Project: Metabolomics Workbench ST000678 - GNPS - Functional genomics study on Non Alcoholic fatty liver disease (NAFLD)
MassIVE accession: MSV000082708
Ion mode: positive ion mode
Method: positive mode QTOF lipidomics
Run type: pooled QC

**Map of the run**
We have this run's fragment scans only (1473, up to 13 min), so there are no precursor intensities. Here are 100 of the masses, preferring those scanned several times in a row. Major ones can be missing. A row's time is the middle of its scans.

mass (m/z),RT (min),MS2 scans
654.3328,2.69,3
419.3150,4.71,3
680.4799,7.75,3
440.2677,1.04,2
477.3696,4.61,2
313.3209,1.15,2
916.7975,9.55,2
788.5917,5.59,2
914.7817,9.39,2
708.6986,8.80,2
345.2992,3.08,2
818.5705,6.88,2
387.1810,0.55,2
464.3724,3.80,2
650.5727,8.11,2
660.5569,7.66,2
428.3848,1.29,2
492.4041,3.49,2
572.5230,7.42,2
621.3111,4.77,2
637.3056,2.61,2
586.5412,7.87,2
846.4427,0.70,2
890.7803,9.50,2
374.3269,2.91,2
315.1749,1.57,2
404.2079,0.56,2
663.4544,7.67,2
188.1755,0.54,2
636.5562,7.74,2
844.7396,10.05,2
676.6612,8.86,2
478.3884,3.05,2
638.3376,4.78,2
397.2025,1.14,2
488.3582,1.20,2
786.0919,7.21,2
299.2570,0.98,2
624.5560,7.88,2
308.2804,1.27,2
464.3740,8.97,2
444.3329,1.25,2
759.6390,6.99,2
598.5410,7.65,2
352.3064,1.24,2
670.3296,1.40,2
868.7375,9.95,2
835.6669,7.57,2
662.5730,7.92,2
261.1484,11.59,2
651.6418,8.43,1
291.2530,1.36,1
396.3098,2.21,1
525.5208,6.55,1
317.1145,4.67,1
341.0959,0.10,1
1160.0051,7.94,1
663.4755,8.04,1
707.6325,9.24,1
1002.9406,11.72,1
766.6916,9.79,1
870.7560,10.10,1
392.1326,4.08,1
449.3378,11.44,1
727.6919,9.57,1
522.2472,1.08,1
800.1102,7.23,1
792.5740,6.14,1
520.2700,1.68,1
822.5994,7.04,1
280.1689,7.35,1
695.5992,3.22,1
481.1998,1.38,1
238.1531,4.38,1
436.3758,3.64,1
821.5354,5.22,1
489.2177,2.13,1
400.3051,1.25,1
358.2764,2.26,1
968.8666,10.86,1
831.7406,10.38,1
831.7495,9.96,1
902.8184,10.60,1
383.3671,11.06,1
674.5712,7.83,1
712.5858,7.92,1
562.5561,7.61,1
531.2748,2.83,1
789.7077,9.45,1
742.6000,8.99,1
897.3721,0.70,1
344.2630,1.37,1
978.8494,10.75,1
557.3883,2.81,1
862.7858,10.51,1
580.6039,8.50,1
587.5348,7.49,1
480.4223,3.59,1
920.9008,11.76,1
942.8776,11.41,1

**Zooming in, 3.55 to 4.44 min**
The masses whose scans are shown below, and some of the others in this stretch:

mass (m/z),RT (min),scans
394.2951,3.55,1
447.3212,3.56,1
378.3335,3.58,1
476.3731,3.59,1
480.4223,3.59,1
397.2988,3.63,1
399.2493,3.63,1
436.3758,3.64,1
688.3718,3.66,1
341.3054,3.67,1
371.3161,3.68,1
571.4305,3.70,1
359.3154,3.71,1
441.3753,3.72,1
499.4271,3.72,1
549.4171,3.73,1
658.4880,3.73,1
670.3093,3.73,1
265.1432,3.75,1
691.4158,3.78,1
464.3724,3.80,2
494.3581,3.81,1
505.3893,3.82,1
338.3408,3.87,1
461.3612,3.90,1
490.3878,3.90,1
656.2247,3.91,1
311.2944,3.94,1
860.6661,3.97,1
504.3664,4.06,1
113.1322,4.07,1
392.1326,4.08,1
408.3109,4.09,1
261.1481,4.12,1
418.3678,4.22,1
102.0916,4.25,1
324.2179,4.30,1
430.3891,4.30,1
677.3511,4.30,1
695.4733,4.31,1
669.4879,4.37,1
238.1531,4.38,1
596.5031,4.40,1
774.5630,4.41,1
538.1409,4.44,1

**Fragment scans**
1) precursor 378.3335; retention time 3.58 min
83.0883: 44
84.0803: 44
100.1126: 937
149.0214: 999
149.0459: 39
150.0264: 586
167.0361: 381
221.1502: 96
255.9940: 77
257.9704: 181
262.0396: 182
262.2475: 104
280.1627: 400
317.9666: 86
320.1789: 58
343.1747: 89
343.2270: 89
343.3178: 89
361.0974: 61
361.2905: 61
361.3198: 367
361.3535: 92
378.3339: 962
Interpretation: Best ion formula, uncertain: C22H45NNaO2+. This ion alone may not settle the call.

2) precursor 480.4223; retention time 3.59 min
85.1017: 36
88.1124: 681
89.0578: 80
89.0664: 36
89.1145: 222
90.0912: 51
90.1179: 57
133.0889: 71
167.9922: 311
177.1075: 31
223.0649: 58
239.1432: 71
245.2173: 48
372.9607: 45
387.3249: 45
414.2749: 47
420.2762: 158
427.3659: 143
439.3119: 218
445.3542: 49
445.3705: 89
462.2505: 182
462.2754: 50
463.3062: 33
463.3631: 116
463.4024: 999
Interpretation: By mass alone: 90.0912 C4H12NO+, 88.1124 C5H14N+.

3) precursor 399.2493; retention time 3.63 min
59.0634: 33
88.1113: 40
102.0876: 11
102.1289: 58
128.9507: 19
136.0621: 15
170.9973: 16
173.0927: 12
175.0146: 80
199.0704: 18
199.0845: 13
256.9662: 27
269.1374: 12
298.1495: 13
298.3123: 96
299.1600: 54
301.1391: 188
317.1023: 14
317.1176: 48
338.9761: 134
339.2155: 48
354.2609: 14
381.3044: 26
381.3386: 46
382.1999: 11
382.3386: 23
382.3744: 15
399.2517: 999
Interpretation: Best ion formula, uncertain: C23H36NaO4+. A better scan would help confirm this.

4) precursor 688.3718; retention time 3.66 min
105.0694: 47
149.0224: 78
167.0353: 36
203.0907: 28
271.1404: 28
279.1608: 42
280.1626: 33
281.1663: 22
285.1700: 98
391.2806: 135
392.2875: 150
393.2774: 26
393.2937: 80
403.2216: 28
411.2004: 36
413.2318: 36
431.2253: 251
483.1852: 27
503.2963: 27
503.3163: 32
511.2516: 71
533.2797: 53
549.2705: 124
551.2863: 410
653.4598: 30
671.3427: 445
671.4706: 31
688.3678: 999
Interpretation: Precursor loses NH3 to 671.3427. By mass alone: 105.0694 C8H9+.

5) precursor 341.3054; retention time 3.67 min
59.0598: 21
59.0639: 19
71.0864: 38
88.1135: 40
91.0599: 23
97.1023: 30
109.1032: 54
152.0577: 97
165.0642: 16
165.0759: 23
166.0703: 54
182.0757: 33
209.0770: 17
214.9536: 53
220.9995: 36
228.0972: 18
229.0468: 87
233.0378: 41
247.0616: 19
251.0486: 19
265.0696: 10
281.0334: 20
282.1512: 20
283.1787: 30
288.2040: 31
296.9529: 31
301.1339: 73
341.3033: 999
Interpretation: Ion formula C21H41O3+; adduct and structure open. This ion alone may not settle the call.

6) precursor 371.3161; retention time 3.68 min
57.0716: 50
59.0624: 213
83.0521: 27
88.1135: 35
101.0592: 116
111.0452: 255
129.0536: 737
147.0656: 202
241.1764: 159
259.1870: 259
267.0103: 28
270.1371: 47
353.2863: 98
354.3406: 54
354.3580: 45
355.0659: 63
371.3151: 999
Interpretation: Best ion formula, uncertain: C22H43O4+. This ion alone may not settle the call.

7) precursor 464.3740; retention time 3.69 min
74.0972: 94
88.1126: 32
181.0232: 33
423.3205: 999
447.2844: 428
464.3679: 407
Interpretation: Best ion formula, uncertain: C28H50NO4+. A better scan would help confirm this. Some main peaks are unassigned, so the spectrum may be mixed.

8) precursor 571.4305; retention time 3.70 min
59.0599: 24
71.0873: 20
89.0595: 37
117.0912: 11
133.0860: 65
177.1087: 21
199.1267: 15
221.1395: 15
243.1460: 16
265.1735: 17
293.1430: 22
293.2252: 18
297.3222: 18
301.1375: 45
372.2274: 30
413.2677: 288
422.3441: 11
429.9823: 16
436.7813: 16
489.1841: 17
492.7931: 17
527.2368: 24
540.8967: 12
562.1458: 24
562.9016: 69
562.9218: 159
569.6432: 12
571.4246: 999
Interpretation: By mass alone: 133.0860 C6H13O3+, 89.0595 C4H9O2+, 59.0599 C2H7N2+.

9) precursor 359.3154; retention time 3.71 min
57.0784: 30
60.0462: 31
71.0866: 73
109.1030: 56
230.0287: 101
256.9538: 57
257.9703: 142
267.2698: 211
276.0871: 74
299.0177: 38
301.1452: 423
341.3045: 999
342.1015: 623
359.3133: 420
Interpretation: Tentatively the lipid MG 18:0 (C21H42O4, [M+H]+).

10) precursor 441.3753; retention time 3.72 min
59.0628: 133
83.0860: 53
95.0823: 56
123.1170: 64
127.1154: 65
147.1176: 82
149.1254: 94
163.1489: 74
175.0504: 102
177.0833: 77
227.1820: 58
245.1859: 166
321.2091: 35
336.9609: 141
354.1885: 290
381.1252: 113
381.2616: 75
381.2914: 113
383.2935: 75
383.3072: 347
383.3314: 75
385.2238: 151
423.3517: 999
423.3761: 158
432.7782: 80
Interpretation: Best ion formula, uncertain: C30H49O2+. A better scan would help confirm this.

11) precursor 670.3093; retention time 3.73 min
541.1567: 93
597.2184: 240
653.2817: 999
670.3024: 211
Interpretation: Formula candidates: C32H48NO14+ 0.60; C50H40NO+ 0.17. If right, neutral C32H44O14, [M+NH4]+. Precursor loses NH3 to 653.2817.

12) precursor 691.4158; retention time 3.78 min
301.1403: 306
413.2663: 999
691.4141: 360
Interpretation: Best ion formula, uncertain: C40H60NaO8+. A better scan would help confirm this.

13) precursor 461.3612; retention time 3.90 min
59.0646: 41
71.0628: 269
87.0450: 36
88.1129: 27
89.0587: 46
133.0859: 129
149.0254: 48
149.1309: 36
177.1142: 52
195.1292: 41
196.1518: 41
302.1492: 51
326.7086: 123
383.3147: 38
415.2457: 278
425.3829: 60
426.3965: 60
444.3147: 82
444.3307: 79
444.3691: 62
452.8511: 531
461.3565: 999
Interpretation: Precursor loses HCl to 425.3829. By mass alone: 133.0859 C6H13O3+, 88.1129 C5H14N+.

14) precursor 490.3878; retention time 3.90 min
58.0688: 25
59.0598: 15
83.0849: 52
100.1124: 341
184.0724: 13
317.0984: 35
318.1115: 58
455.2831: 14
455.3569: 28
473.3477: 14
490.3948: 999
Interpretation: By mass alone: 100.1124 C6H14N+, 83.0849 C6H11+.

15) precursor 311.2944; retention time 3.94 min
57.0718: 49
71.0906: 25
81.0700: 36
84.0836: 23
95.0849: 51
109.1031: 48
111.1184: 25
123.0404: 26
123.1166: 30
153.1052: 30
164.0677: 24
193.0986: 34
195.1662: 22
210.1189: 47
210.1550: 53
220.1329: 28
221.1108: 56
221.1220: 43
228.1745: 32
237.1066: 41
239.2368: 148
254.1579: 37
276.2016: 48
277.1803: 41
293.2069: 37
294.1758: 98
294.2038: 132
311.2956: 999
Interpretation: Best ion formula, uncertain: C20H39O2+.

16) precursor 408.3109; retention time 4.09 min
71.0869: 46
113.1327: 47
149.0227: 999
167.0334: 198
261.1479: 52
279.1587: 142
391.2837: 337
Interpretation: Assigned product ions: 391.2837 C24H39O4+, 149.0227 C8H5O3+. C24H42NO4+; most likely C24H38O4 as [M+NH4]+. No structure assigned.

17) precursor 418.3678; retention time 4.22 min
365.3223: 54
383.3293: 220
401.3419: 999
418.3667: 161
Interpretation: Assigned product ions: 401.3419 C27H45O2+, 383.3293 C27H43O+. [M+NH4]+ of C27H44O2; best candidate, uncertain: 7-Oxocholesterol, CC(C)CCCC(C)C1CCC2C3C(=O)C=C4CC(O)CCC4(C)C3CCC12C.
Chance of each structure for C27H44O2 [M+NH4]+:
- 7-Oxocholesterol, CC(C)CCCC(C)C1CCC2C3C(=O)C=C4CC(O)CCC4(C)C3CCC12C: 0.53
- CC(C)CCCC(C)C1CCC2C3CC(O)C4=CC(=O)CCC4(C)C3CCC12C: 0.11
- CC(C)CCCC(C)C1CCC2C3CCC45OC4C(=O)CCC5(C)C3CCC12C: 0.06
- CC(C)CCCC(C)C1CCC2C3CC(O)=C4CC5OC5CC4(C)C3CCC12C: 0.03
- not listed: 0.27

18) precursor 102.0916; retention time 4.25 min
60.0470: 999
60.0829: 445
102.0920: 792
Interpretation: Best ion formula, uncertain: C5H12NO+.

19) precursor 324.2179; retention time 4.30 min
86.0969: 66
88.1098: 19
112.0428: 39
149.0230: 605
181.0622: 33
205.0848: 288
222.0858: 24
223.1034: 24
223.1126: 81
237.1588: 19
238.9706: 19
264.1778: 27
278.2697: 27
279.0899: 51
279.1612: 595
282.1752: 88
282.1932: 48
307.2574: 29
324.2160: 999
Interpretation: Best ion formula, uncertain: C18H30NO4+. A better scan would help confirm this.

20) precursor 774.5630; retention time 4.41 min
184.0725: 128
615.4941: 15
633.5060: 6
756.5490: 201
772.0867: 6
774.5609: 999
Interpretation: Fragment formulas: 756.5490 C42H79NO8P+, 184.0725 C5H15NO4P+. Likely the lipid PC 34:2;O (C42H80NO9P, [M+H]+).

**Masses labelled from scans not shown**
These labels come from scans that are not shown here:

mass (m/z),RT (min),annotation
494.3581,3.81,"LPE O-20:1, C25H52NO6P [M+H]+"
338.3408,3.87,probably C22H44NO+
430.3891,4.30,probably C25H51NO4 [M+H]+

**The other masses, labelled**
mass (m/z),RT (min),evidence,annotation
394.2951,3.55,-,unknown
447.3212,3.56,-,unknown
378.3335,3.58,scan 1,tentatively C22H45NNaO2+
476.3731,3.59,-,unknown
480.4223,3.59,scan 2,unknown
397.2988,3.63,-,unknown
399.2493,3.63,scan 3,tentatively C23H36NaO4+
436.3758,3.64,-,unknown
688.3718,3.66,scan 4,unknown
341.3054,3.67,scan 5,probably C21H41O3+
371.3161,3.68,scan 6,tentatively C22H43O4+
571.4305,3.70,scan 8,unknown
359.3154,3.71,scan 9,"tentatively MG 18:0, C21H42O4 [M+H]+"
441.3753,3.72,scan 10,tentatively C30H49O2+
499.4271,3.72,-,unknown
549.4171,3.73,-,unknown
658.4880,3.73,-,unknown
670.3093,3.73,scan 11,unknown
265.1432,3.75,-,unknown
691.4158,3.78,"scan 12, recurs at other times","tentatively C40H60NaO8+ (perhaps background, or a peak's tail)"
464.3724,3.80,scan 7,tentatively C28H50NO4+ (the spectrum may be mixed)
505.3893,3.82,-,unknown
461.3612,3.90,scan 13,unknown
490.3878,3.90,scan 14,unknown
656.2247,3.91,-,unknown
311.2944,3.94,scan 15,tentatively C20H39O2+
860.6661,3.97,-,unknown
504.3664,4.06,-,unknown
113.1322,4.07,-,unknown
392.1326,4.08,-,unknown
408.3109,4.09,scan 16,probably C24H38O4 [M+NH4]+
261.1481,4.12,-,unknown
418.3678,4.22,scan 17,"tentatively 7-Oxocholesterol, C27H44O2 [M+NH4]+"
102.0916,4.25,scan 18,tentatively C5H12NO+
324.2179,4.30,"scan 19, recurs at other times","tentatively C18H30NO4+ (perhaps background, or a peak's tail)"
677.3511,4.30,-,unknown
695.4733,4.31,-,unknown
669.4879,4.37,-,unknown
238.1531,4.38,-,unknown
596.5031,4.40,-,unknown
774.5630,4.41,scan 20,"likely PC 34:2;O, C42H80NO9P [M+H]+"
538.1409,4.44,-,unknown